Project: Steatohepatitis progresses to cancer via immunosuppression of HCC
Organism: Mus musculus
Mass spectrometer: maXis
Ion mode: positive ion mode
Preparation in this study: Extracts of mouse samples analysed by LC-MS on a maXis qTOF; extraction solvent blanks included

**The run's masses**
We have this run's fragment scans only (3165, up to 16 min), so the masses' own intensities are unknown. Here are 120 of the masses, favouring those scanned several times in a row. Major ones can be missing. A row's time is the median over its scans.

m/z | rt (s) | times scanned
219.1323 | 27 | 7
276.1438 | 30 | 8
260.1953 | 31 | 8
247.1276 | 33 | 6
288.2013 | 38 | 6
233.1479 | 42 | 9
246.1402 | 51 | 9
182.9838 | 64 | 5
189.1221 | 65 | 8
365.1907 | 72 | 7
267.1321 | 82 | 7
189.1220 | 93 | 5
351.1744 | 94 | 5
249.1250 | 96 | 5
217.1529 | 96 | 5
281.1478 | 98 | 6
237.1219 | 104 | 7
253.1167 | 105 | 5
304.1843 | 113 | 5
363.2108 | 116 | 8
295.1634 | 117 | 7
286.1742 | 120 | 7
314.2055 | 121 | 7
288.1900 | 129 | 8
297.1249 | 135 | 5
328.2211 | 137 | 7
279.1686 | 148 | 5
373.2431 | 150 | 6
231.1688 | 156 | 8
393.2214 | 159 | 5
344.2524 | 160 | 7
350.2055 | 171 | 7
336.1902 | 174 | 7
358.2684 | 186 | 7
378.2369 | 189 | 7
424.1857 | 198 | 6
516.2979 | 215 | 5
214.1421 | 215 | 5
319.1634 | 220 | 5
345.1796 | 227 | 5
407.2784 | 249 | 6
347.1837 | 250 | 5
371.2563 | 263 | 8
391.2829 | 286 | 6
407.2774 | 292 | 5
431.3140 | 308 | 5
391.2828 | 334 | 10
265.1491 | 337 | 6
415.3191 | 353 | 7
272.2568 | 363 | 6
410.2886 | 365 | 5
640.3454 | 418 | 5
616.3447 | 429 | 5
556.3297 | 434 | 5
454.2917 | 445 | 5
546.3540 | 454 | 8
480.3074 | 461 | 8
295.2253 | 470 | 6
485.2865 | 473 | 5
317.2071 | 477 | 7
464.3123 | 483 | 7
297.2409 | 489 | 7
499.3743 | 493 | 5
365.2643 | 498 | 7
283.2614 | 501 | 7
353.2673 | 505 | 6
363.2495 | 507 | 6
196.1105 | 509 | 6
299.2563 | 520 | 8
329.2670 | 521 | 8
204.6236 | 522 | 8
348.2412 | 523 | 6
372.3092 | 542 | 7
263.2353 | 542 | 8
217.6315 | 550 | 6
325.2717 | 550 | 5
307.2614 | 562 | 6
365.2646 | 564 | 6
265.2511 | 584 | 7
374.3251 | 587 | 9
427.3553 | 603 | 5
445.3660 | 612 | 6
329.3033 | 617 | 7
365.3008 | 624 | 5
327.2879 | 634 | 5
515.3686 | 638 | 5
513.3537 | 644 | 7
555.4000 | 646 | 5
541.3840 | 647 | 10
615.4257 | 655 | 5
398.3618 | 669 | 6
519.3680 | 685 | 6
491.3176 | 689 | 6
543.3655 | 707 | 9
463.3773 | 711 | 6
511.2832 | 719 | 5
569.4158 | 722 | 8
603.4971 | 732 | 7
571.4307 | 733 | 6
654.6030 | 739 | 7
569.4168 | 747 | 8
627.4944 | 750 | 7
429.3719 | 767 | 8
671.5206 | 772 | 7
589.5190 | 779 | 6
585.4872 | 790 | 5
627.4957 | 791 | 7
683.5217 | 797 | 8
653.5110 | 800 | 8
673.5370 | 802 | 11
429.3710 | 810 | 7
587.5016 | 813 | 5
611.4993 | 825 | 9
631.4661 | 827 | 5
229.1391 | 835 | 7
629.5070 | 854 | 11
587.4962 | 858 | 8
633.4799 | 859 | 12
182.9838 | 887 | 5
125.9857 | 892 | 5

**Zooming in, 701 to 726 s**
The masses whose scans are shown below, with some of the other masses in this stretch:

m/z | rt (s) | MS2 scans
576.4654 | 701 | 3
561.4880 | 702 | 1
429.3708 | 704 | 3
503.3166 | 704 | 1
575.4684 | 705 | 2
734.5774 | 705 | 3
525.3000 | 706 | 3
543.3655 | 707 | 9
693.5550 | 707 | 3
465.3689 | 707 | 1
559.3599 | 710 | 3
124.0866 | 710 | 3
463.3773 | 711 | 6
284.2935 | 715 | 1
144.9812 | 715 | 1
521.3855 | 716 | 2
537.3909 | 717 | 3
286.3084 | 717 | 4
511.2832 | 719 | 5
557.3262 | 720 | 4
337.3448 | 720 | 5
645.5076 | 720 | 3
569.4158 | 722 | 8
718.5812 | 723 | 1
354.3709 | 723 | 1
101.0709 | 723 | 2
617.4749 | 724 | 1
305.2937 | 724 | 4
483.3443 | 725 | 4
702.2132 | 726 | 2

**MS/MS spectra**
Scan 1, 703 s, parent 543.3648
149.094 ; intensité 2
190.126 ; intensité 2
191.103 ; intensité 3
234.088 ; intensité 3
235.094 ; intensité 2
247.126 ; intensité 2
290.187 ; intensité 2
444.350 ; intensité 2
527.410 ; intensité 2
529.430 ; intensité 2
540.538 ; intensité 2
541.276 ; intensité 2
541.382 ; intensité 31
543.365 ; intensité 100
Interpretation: Best ion formula, uncertain: C31H52NaO6+. A better scan would help confirm this.

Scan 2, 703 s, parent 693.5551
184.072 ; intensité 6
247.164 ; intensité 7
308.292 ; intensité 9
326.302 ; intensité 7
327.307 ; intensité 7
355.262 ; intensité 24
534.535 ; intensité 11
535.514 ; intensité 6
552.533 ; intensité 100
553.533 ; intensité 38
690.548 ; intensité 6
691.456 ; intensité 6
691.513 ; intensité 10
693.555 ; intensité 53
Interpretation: The ion is C37H78N2O7P+. Likely class: Organic phosphoric acids and derivatives. A better scan would help confirm this.

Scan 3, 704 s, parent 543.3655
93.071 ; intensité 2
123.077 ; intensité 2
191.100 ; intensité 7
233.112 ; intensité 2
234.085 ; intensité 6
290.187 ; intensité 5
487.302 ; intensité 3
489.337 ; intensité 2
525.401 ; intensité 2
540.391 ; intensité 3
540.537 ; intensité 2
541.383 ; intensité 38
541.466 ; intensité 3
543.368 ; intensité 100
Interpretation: Best ion formula, uncertain: C31H52NaO6+. A better scan would help confirm this.

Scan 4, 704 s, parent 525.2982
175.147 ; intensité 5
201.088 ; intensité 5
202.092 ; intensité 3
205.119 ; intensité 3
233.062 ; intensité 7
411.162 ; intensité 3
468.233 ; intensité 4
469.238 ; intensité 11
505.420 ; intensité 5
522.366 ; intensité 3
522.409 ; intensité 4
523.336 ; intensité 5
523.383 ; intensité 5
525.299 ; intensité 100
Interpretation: Neutral losses: C4H8 to 469.238.

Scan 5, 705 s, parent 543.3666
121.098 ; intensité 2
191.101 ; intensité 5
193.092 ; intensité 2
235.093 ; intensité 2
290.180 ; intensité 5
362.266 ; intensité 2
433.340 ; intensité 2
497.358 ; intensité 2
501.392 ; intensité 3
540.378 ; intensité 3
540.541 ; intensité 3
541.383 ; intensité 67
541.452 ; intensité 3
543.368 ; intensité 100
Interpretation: Best ion formula, uncertain: C31H52NaO6+. A better scan would help confirm this.

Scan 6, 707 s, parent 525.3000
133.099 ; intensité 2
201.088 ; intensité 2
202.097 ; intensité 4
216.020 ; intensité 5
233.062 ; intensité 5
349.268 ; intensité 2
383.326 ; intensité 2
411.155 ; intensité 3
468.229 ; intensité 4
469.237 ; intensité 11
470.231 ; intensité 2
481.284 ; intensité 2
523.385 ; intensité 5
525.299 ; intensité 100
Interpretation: Neutral losses: C4H8 to 469.237, C6H8O6 to 349.268.

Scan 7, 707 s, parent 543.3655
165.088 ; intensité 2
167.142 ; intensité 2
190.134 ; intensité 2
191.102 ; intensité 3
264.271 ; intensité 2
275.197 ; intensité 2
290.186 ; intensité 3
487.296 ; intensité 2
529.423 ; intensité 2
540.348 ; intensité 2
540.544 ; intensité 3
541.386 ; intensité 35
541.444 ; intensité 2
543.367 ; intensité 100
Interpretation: Best ion formula, uncertain: C31H52NaO6+. A better scan would help confirm this.

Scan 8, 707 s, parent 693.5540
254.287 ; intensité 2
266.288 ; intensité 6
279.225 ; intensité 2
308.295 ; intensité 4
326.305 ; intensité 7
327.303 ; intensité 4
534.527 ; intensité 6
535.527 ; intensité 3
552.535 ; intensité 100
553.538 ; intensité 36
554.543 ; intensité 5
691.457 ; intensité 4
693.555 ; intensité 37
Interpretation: [M+H]+ of PE-Cer 35:0;O3, C37H77N2O7P.

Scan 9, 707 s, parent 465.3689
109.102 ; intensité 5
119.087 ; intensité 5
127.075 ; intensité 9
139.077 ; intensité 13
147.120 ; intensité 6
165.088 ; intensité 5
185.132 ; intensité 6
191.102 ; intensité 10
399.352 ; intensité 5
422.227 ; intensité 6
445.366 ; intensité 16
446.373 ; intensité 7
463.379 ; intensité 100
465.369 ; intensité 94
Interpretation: Fragment formulas: 191.102 C10H16NaO2+, 127.075 C7H11O2+. Best ion formula, uncertain: C30H50NaO2+. Some main peaks are unassigned, so the spectrum may be mixed.

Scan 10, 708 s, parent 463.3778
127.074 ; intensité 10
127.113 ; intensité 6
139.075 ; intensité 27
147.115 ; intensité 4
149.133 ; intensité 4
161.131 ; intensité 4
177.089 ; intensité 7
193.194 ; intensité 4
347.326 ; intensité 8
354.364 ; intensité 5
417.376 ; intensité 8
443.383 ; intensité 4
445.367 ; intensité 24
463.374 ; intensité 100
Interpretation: C29H51O4+; most likely C29H50O4 as [M+H]+. No structure assigned. A better scan would help confirm this.
Structure candidates for C29H50O4 [M+H]+, most likely first:
- 19% CC(=O)C12OC(C)(CCCC(C)CCCC(C)CCCC(C)C)CCC1(O)C(=O)C(C)=C2C
- 19% Alpha-Tocospiro A, CC(=O)C1(O)C(C)=C(C)C(=O)C12CCC(C)(CCCC(C)CCCC(C)CCCC(C)C)O2
- 6% CC1=C(C)C(=O)C2(C)OC(C)(CCCC(C)CCCC(C)CCCC(C)C)CCC2(O)C1=O
- 4% CC1=C2CCC(C)(CCCC(C)CCCC(C)CCCC(C)C)OC23OC3(C)C(C)(O)C1=O
- 3% CC1=C(C)C(=O)C2(CCC(C)(O)CCCC(C)CCCC(C)CCCC(C)C)OC2(C)C1=O
- 49% not listed

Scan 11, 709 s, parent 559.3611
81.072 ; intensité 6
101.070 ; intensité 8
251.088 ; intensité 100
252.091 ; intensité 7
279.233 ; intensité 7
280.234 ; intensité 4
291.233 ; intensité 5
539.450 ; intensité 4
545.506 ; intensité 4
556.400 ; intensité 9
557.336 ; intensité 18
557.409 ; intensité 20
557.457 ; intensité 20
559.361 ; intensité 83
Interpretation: Best ion formula, uncertain: C33H51O7+. Some main peaks are unassigned, so the spectrum may be mixed.

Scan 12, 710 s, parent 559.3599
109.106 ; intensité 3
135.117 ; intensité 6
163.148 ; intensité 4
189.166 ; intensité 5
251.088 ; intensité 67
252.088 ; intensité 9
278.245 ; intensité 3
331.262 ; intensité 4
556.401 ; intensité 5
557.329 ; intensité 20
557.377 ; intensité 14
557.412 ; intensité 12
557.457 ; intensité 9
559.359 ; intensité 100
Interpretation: Fragment formulas: 331.262 C22H35O2+, 163.148 C12H19+, 135.117 C10H15+. The ion is C33H51O7+.

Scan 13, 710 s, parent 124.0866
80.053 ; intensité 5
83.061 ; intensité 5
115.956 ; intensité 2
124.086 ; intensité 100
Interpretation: The ion is C6H10N3+. A better scan would help confirm this.

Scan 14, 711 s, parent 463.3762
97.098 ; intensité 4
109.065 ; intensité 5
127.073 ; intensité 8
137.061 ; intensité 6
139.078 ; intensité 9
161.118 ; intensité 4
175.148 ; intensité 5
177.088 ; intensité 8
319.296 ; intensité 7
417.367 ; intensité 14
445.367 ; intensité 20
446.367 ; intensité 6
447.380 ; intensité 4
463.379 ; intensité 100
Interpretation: Best ion formula, uncertain: C29H51O4+.

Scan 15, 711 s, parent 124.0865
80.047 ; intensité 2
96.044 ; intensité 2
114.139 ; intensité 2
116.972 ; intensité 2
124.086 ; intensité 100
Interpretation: The ion is C6H10N3+. A better scan would help confirm this.

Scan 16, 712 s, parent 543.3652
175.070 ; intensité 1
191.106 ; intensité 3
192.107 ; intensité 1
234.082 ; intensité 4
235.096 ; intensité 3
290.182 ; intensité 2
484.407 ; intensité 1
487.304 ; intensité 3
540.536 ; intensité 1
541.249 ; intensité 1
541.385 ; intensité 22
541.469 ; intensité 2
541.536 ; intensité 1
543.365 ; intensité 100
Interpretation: Best ion formula, uncertain: C31H52NaO6+. A better scan would help confirm this.

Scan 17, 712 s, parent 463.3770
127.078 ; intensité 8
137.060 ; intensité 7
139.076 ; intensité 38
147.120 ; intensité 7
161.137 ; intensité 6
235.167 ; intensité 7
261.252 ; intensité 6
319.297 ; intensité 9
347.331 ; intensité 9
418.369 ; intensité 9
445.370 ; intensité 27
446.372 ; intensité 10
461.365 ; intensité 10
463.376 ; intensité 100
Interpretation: Best ion formula, uncertain: C29H51O4+. A better scan would help confirm this.

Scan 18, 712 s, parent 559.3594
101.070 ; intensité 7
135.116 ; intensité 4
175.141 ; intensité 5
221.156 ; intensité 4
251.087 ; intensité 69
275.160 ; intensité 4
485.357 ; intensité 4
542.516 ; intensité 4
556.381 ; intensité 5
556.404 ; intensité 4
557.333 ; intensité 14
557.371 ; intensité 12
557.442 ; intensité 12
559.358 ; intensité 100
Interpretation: Best ion formula, uncertain: C33H51O7+. A better scan would help confirm this.

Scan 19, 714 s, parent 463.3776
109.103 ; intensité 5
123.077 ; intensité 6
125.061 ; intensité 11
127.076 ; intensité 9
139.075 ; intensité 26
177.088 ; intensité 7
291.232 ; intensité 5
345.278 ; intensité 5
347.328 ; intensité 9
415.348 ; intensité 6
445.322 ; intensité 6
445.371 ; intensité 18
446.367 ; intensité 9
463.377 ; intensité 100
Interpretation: Assigned ions: 347.328 C24H43O+, 345.278 C23H37O2+, 139.075 C8H11O2+, 127.076 C7H11O2+. Best ion formula, uncertain: C29H51O4+.

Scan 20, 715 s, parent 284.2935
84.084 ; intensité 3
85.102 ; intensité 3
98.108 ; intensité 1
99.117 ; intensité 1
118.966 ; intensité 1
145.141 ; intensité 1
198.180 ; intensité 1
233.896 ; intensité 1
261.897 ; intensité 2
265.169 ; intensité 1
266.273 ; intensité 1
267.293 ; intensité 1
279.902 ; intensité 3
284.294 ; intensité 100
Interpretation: Fragment formulas: 99.117 C7H15+, 85.102 C6H13+. C18H38NO+; most likely C18H37NO as [M+H]+. No structure assigned.

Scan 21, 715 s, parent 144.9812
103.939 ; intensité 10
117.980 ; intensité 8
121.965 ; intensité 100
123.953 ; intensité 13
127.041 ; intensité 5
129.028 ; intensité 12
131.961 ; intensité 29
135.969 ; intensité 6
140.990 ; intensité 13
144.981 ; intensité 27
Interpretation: Best ion formula, uncertain: C5H2N2NaS+. A better scan would help confirm this. Some main peaks are unassigned, so the spectrum may be mixed.

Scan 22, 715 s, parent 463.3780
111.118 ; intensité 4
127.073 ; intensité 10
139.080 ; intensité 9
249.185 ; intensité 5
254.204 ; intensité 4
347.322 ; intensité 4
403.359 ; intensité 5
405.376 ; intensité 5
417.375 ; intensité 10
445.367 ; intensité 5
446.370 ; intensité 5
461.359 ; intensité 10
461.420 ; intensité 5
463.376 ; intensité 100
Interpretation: Best ion formula, uncertain: C29H51O4+. A better scan would help confirm this.

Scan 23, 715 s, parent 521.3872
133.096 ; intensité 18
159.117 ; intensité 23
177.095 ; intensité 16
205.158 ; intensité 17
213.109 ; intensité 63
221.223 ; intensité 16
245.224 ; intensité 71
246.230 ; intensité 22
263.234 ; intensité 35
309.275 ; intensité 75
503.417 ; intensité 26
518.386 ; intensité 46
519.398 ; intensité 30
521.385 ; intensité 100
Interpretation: Low-mass fragments fit 159.117 C12H15+.

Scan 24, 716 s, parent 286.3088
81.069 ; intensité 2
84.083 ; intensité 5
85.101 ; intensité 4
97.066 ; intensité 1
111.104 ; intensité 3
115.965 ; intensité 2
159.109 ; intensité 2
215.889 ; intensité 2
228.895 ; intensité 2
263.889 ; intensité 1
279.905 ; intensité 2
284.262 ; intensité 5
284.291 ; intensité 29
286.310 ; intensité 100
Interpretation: Fragment formulas: 85.101 C6H13+, 81.069 C6H9+. Best ion formula, uncertain: C18H40NO+.

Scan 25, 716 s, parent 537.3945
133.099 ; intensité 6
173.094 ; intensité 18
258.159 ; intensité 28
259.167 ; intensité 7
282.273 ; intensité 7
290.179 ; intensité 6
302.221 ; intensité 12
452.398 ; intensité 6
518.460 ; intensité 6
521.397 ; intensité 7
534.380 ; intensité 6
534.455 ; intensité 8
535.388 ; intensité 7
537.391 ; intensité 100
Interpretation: No confident match or formula.

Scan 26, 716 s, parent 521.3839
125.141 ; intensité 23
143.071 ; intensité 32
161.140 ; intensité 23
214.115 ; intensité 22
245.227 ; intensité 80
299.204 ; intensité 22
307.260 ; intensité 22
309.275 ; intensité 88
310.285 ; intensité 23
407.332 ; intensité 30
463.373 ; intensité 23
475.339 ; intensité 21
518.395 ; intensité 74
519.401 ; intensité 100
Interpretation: Low-mass fragments fit 161.140 C6H17N4O+.

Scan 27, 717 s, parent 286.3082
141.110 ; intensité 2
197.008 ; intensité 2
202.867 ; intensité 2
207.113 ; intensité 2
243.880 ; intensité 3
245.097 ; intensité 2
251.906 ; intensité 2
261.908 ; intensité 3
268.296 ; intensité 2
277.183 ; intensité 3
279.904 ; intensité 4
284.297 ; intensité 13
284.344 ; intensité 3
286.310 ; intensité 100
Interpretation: Best ion formula, uncertain: C18H40NO+. A better scan would help confirm this.

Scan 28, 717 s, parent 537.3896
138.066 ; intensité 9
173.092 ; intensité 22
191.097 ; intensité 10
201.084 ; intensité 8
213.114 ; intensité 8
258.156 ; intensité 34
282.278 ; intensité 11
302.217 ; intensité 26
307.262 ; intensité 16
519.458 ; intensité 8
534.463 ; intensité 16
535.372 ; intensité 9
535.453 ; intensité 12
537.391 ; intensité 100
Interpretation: Best ion formula, uncertain: C33H54NaO4+. This ion alone may not settle the call.

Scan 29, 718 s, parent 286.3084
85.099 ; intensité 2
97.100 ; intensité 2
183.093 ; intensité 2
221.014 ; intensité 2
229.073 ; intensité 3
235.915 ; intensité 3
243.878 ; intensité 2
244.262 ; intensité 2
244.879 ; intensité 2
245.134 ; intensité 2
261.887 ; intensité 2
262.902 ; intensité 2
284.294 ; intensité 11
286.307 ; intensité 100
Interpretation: Formula candidates: C18H40NO+ 0.21. Neutral losses: C3H6 to 244.262.

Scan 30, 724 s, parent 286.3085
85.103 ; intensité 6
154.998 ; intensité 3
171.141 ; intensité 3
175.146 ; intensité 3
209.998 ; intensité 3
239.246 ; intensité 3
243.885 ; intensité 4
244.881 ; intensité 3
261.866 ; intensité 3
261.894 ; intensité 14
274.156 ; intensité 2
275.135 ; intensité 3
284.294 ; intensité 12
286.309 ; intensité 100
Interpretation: Best ion formula, uncertain: C18H40NO+.

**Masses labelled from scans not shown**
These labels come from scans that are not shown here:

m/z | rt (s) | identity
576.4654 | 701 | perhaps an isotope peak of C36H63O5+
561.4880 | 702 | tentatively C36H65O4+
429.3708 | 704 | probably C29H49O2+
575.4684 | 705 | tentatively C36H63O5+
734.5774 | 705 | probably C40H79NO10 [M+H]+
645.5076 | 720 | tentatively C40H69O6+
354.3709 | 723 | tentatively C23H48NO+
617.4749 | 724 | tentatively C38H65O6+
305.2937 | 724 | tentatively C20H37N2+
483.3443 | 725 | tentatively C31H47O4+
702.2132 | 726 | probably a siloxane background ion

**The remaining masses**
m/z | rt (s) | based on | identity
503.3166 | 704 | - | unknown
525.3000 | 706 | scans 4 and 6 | unknown
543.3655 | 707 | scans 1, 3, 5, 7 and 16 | tentatively C31H52NaO6+
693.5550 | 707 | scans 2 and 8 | PE-Cer 35:0;O3, C37H77N2O7P [M+H]+
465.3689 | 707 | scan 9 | tentatively C30H50NaO2+ (the spectrum may be mixed)
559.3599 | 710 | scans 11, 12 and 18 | tentatively C33H51O7+ (the spectrum may be mixed)
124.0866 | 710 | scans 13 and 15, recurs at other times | probably C6H10N3+ (perhaps background, or a peak's tail)
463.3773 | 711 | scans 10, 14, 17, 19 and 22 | probably C29H50O4 [M+H]+
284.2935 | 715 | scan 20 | probably C18H37NO [M+H]+
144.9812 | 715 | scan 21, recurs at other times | tentatively C5H2N2NaS+ (the spectrum may be mixed) (perhaps background, or a peak's tail)
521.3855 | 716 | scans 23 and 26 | unknown
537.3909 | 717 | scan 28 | tentatively C33H54NaO4+
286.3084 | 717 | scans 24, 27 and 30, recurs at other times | tentatively C18H40NO+ (perhaps background, or a peak's tail)
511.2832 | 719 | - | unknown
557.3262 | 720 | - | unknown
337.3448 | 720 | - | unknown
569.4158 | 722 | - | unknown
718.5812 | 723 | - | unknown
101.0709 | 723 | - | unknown